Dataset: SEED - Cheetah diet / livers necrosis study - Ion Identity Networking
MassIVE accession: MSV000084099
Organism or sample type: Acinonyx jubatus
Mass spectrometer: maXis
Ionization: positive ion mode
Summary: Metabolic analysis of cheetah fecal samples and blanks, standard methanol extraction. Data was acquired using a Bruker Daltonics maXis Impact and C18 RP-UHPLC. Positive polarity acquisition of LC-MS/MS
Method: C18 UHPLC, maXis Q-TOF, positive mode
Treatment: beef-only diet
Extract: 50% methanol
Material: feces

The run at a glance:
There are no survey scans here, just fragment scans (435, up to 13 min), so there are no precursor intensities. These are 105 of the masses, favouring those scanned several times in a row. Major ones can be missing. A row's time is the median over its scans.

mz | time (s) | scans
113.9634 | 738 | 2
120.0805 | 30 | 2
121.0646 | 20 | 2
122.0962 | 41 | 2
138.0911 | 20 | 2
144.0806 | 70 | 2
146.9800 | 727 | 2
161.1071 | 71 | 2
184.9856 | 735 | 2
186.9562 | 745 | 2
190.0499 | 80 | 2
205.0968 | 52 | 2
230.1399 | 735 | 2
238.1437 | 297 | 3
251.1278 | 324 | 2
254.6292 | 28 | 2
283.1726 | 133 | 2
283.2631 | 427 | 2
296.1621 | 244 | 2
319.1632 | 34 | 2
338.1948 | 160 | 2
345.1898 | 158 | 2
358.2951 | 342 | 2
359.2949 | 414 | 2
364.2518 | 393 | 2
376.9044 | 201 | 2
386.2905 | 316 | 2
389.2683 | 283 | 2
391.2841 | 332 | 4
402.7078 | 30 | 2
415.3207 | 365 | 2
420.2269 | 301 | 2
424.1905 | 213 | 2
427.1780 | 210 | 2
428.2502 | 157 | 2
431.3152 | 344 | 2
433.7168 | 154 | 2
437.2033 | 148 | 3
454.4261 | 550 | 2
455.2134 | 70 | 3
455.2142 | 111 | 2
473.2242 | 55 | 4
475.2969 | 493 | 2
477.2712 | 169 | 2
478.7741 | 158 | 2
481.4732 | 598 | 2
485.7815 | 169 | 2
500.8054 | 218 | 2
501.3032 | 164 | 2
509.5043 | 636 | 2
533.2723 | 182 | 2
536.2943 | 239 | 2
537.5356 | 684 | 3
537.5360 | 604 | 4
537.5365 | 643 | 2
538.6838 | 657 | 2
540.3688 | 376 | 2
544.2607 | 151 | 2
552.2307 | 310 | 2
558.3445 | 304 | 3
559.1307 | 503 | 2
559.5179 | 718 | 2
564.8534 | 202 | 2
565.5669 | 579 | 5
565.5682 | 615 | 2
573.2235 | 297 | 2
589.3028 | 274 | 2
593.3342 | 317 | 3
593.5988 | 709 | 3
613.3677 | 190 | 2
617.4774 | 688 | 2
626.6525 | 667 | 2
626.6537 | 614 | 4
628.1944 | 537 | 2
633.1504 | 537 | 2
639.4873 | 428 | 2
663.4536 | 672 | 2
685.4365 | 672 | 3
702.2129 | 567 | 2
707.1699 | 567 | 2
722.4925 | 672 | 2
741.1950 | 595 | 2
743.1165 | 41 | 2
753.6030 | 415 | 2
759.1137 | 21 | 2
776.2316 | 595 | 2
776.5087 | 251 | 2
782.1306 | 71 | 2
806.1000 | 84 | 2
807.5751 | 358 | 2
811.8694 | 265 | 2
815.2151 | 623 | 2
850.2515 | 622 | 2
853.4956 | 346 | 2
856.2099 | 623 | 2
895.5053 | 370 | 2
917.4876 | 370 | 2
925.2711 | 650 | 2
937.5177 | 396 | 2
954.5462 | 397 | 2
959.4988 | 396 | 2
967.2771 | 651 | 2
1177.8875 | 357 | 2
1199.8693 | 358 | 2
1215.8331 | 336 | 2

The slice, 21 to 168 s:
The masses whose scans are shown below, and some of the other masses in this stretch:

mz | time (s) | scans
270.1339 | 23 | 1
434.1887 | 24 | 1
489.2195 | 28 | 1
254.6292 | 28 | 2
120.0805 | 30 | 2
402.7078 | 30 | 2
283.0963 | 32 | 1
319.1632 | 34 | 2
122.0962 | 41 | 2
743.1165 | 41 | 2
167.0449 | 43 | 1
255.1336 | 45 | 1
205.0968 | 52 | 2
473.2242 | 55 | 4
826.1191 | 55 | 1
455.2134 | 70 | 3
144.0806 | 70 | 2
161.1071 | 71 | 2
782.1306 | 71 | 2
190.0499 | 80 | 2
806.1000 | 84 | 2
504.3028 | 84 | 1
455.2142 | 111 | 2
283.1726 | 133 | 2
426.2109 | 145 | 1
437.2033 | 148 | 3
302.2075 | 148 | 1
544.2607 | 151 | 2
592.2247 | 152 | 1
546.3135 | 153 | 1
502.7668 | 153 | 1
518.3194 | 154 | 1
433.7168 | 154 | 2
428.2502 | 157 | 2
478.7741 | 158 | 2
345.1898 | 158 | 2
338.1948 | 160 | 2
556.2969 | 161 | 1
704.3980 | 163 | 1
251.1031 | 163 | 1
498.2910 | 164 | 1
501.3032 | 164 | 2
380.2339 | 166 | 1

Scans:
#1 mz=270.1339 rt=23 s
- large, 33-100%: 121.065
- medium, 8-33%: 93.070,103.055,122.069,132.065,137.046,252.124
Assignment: The ion is C13H20NO5+. Class: Phenols.
Peak formulas, by exact mass: 93.070 = C7H9+ | 103.055 = C8H7+ | 121.065 = C8H9O+ | 132.065 = C5H10NO3+

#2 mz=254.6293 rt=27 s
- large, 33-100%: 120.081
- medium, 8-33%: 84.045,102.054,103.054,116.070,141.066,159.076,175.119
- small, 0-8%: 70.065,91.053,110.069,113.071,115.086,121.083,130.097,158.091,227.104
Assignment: No annotation.

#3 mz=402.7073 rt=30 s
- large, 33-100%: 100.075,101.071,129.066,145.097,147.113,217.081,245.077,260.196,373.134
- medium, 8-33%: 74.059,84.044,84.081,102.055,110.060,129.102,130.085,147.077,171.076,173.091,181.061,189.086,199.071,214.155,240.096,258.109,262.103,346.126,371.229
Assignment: Small ions: 171.076 C7H11N2O3+, 147.113 C6H15N2O2+, 145.097 C6H13N2O2+, 129.066 C5H9N2O2+, 110.060 C6H8NO+, 102.055 C4H8NO2+, 101.071 C4H9N2O+, 100.075 C5H10NO+, 84.081 C5H10N+, 84.044 C4H6NO+, 74.059 C3H8NO+. Possible markers: 84.081 (lysine or pipecolate immonium), 84.044 (glutamate or glutamine fragment).

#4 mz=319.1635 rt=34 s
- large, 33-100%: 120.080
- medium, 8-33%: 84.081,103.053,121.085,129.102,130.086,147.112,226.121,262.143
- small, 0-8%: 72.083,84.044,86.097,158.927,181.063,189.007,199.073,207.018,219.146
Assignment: Small ions: 147.112 C6H15N2O2+, 130.086 C6H12NO2+, 120.080 C8H10N+, 84.081 C5H10N+. Possible markers: 120.080 (phenylalanine immonium), 84.081 (lysine or pipecolate immonium).

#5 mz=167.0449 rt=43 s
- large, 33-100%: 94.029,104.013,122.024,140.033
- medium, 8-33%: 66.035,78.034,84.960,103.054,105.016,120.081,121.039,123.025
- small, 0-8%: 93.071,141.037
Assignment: [M+H]+ of C7H6N2O3, probably 6-carbamoylpyridine-2-carboxylic acid, NC(=O)c1cccc(C(=O)O)n1. Class: Pyridines and derivatives.
Peak formulas, by exact mass: 78.034 = C5H4N+ (loss of C2H3NO3) | 94.029 = C5H4NO+ (loss of C2H3NO2) | 121.039 = C6H5N2O+ (loss of CH2O2) | 122.024 = C6H4NO2+ (loss of CH3NO) | 140.033 = C6H6NO3+ (loss of HCN)
Candidates for C7H6N2O3 [M+H]+, with the chance of each: 76% 6-carbamoylpyridine-2-carboxylic acid, NC(=O)c1cccc(C(=O)O)n1 | 24% other

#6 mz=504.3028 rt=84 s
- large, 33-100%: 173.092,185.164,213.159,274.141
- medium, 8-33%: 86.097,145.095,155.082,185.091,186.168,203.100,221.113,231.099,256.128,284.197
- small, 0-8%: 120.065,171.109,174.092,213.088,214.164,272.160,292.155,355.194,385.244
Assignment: Ion C22H42N5O8+, likely [M+H]+ of C22H41N5O8; structure open.
Peak formulas, by exact mass: 86.097 = C5H12N+ | 120.065 = C4H10NO3+ | 155.082 = C7H11N2O2+ | 173.092 = C7H13N2O3+ | 185.091 = C8H13N2O3+ | 185.164 = C10H21N2O+ | 213.159 = C11H21N2O2+ | 221.113 = C8H17N2O5+ | 256.128 = C11H18N3O4+ | 272.160 = C12H22N3O4+ | 284.197 = C14H26N3O3+ | 385.244 = C18H33N4O5+

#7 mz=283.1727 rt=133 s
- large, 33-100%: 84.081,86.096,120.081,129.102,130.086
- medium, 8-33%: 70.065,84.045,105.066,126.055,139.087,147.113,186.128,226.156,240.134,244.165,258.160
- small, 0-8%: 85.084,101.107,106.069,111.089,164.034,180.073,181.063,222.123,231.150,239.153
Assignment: Small ions: 130.086 C6H12NO2+, 129.102 C6H13N2O+, 105.066 C3H9N2O2+, 86.096 C5H12N+, 84.081 C5H10N+, 70.065 C4H8N+. Possible markers: 86.096 (leucine or isoleucine immonium), 84.081 (lysine or pipecolate immonium), 70.065 (proline immonium).

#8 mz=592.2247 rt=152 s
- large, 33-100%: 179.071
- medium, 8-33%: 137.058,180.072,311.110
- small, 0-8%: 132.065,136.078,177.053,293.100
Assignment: Small ions: 132.065 C5H10NO3+.

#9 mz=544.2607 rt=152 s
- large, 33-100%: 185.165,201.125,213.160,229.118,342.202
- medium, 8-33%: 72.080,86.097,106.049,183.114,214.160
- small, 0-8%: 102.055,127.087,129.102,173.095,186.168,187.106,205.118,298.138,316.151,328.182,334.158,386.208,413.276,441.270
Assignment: Small ions: 129.102 C6H13N2O+, 106.049 C3H8NO3+, 102.055 C4H8NO2+, 86.097 C5H12N+, 72.080 C4H10N+. Possible markers: 86.097 (leucine or isoleucine immonium).

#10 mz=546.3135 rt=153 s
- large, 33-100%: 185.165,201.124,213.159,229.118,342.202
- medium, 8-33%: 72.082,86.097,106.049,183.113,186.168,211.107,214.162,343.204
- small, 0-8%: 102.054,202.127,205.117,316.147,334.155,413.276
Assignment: Ion C24H44N5O9+, likely [M+H]+ of C24H43N5O9; structure open.
Peak formulas, by exact mass: 72.082 = C4H10N+ | 86.097 = C5H12N+ | 102.054 = C4H8NO2+ | 106.049 = C3H8NO3+ | 183.113 = C9H15N2O2+ | 185.165 = C10H21N2O+ | 201.124 = C9H17N2O3+ | 211.107 = C10H15N2O3+ | 213.159 = C11H21N2O2+ | 229.118 = C10H17N2O4+ | 334.155 = C8H24N5O9+ | 342.202 = C16H28N3O5+ | 413.276 = C20H37N4O5+

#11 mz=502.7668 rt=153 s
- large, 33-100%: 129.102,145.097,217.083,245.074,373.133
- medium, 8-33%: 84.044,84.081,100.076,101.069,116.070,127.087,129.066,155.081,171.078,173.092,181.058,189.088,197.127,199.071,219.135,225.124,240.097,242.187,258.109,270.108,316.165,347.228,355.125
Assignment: Small ions: 173.092 C7H13N2O3+, 155.081 C7H11N2O2+, 145.097 C6H13N2O2+, 129.102 C6H13N2O+, 116.070 C5H10NO2+, 100.076 C5H10NO+, 84.081 C5H10N+, 84.044 C4H6NO+. Possible markers: 84.081 (lysine or pipecolate immonium).

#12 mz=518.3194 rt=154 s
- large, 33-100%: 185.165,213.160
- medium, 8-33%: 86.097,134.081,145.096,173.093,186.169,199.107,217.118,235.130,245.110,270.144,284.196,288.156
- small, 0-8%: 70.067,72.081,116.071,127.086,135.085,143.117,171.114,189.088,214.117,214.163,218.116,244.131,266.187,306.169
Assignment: Small ions: 134.081 C5H12NO3+, 116.071 C5H10NO2+, 72.081 C4H10N+.

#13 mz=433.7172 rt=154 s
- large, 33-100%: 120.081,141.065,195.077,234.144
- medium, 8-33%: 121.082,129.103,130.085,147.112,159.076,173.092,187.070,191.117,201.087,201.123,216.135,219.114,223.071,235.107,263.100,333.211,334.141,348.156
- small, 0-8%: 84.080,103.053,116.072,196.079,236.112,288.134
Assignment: Small ions: 173.092 C7H13N2O3+, 159.076 C6H11N2O3+, 147.112 C6H15N2O2+, 141.065 C6H9N2O2+, 129.103 C6H13N2O+, 120.081 C8H10N+. Possible markers: 120.081 (phenylalanine immonium).

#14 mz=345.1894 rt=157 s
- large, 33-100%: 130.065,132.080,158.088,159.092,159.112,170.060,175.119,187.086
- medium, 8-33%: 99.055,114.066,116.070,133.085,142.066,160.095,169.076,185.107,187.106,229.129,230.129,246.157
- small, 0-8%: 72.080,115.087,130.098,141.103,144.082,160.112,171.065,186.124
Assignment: Small ions: 160.112 C11H14N+, 159.092 C10H11N2+, 132.080 C9H10N+, 130.065 C9H8N+, 116.070 C5H10NO2+, 115.087 C5H11N2O+, 99.055 C4H7N2O+, 72.080 C4H10N+. Possible markers: 159.092 (tryptophan immonium), 130.065 (indole methylene).

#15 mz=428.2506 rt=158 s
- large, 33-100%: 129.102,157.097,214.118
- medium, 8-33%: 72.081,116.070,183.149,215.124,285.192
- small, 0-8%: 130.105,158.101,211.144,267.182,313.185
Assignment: Tentatively CC(C)C(NC(=O)CN)C(=O)NCC(=O)NC(C(=O)N1CCCC1C(=O)O)C(C)C or a related isomer (C19H33N5O6, [M+H]+). Class: Polypeptides.
Peak formulas, by exact mass: 72.081 = C4H10N+ | 116.070 = C5H10NO2+ | 129.102 = C6H13N2O+ | 157.097 = C7H13N2O2+ | 183.149 = C10H19N2O+ | 211.144 = C11H19N2O2+ | 214.118 = C9H16N3O3+ | 267.182 = C13H23N4O2+ | 285.192 = C13H25N4O3+ | 313.185 = C14H25N4O4+

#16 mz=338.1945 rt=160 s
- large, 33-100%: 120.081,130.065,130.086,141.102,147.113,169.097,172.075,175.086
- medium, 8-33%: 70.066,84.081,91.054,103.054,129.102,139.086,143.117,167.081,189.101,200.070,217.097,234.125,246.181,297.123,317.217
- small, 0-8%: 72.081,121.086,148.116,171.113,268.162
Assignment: Small ions: 147.113 C6H15N2O2+, 130.065 C9H8N+, 129.102 C6H13N2O+, 120.081 C8H10N+, 103.054 C8H7+, 91.054 C7H7+, 84.081 C5H10N+, 72.081 C4H10N+, 70.066 C4H8N+. Possible markers: 130.065 (indole methylene), 120.081 (phenylalanine immonium), 91.054 (benzyl or tropylium).

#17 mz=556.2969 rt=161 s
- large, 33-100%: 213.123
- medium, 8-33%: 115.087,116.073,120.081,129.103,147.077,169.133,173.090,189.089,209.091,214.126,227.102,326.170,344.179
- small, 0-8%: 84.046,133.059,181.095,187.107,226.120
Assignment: Ion C25H42N5O9+, likely [M+H]+ of C25H41N5O9; structure open. This scan alone may not settle the call.
Peak formulas, by exact mass: 115.087 = C5H11N2O+ | 120.081 = C8H10N+ | 129.103 = C6H13N2O+ | 147.077 = C5H11N2O3+ | 169.133 = C9H17N2O+ | 187.107 = C8H15N2O3+ | 209.091 = C10H13N2O3+ | 213.123 = C10H17N2O3+ | 227.102 = C10H15N2O4+ | 326.170 = C15H24N3O5+
Candidates for C25H41N5O9 [M+H]+, with the chance of each: 17% CC(=O)NC(C(=O)NC(C(=O)NC(C(=O)N1CCCC1C(=O)N1CCCC1C(=O)O)C(C)C)C(C)O)C(C)O (in silico) | 83% other

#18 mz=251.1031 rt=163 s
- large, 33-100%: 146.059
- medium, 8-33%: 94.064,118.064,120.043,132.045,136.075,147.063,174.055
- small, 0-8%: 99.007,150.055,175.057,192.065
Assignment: [M+H]+ of C12H14N2O4, probably 2-acetamido-4-(2-aminophenyl)-4-oxobutanoic acid, CC(=O)NC(CC(=O)c1ccccc1N)C(=O)O. Class: Organooxygen compounds.
Peak formulas, by exact mass: 94.064 = C6H8N+ (*c1ccccc1N) | 99.007 = C4H3O3+ | 118.064 = C8H8N+ | 120.043 = C7H6NO+ (*C(=O)c1ccccc1N) | 132.045 = C8H6NO+ | 136.075 = C8H10NO+ (*CC(=O)c1ccccc1N) | 146.059 = C9H8NO+ | 150.055 = C8H8NO2+ | 174.055 = C10H8NO2+ (loss of C2H7NO2) | 192.065 = C10H10NO3+ (*C(CC(=O)c1ccccc1N)C(=O)O)
Candidates for C12H14N2O4 [M+H]+, with the chance of each: 85% 2-acetamido-4-(2-aminophenyl)-4-oxobutanoic acid, CC(=O)NC(CC(=O)c1ccccc1N)C(=O)O | 15% other

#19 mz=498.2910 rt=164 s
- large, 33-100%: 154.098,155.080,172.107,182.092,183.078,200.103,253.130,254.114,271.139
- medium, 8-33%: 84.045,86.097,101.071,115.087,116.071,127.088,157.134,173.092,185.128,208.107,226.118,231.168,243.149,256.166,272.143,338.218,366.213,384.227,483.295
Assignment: Ion formula probably C23H40N5O7+. Class: Carboxylic acids and derivatives. This scan alone may not settle the call.
Peak formulas, by exact mass: 84.045 = C4H6NO+ | 86.097 = C5H12N+ | 101.071 = C4H9N2O+ | 115.087 = C5H11N2O+ | 116.071 = C5H10NO2+ | 154.098 = C7H12N3O+ | 155.080 = C7H11N2O2+ | 157.134 = C8H17N2O+ | 172.107 = C7H14N3O2+ | 173.092 = C7H13N2O3+ | 182.092 = C8H12N3O2+ | 185.128 = C9H17N2O2+ | 200.103 = C8H14N3O3+ | 208.107 = C10H14N3O2+ | 226.118 = C10H16N3O3+ | 243.149 = C15H19N2O+ | 253.130 = C11H17N4O3+ | 254.114 = C11H16N3O4+ | 256.166 = C12H22N3O3+ | 271.139 = C11H19N4O4+ | 338.218 = C16H28N5O3+ | 366.213 = C17H28N5O4+ | 384.227 = C22H30N3O3+

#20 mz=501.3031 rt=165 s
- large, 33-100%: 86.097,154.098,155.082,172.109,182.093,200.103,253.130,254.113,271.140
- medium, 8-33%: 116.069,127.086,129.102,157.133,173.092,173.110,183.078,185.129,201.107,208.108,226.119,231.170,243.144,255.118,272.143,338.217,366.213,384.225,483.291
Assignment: Ion C22H41N6O7+, likely [M+H]+ of C22H40N6O7; structure open.
Peak formulas, by exact mass: 86.097 = C5H12N+ | 127.086 = C6H11N2O+ | 129.102 = C6H13N2O+ | 154.098 = C7H12N3O+ | 155.082 = C7H11N2O2+ | 157.133 = C8H17N2O+ | 173.092 = C7H13N2O3+ | 182.093 = C8H12N3O2+ | 200.103 = C8H14N3O3+ | 208.108 = C10H14N3O2+ | 226.119 = C10H16N3O3+ | 231.170 = C11H23N2O3+ | 243.144 = C10H19N4O3+ | 253.130 = C13H19NO4+• | 254.113 = C11H16N3O4+ | 271.140 = C11H19N4O4+ | 366.213 = C17H28N5O4+ | 483.291 = C22H39N6O6+ (loss of H2O)

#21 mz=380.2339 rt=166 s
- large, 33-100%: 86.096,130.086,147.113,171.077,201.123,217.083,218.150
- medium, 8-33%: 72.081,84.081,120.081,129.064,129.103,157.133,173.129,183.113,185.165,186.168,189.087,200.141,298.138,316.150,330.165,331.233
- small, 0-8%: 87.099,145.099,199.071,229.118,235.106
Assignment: Small ions: 130.086 C6H12NO2+, 86.096 C5H12N+, 84.081 C5H10N+, 72.081 C4H10N+. Possible markers: 86.096 (leucine or isoleucine immonium), 84.081 (lysine or pipecolate immonium).

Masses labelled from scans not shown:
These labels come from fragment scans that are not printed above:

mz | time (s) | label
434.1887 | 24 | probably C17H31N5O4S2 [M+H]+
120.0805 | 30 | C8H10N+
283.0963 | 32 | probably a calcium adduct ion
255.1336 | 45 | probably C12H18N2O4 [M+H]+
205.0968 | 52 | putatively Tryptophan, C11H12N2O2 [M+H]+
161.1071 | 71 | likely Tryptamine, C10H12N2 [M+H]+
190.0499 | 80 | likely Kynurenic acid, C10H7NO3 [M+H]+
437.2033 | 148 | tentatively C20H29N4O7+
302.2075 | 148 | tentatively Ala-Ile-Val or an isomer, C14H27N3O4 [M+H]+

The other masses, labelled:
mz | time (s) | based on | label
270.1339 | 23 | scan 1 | C13H20NO5+
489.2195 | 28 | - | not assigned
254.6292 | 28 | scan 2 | not assigned
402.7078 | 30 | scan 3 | not assigned
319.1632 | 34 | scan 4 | not assigned
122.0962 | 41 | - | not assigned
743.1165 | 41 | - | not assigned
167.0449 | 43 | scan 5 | likely 6-carbamoylpyridine-2-carboxylic acid, C7H6N2O3 [M+H]+
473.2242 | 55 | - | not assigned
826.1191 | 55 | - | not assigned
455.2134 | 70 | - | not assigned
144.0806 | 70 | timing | probably [M+H-NH3]+ of the molecule that gives 161.1071 (likely Tryptamine)
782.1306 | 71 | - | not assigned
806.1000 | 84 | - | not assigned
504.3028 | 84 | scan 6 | probably C22H41N5O8 [M+H]+
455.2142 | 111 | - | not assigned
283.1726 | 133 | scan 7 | not assigned
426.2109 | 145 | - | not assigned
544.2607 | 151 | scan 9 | not assigned
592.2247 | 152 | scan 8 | not assigned
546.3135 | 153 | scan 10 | probably C24H43N5O9 [M+H]+
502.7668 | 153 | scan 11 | not assigned
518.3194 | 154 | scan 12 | not assigned
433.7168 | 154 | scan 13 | not assigned
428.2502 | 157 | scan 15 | tentatively CC(C)C(NC(=O)CN)C(=O)NCC(=O)NC(C(=O)N1CCCC1C(=O)O)C(C)C or an isomer, C19H33N5O6 [M+H]+
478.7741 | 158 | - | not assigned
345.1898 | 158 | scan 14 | not assigned
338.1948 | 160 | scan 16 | not assigned
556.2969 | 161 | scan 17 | probably C25H41N5O9 [M+H]+
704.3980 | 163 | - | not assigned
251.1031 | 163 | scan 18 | likely 2-acetamido-4-(2-aminophenyl)-4-oxobutanoic acid, C12H14N2O4 [M+H]+
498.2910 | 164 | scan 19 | tentatively C23H40N5O7+
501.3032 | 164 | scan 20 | probably C22H40N6O7 [M+H]+
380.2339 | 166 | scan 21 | not assigned

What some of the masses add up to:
- At 71 s, 2 masses probably come from one molecule, likely Tryptamine (C10H12N2): 161.1071 [M+H]+ and 144.0806 [M+H-NH3]+.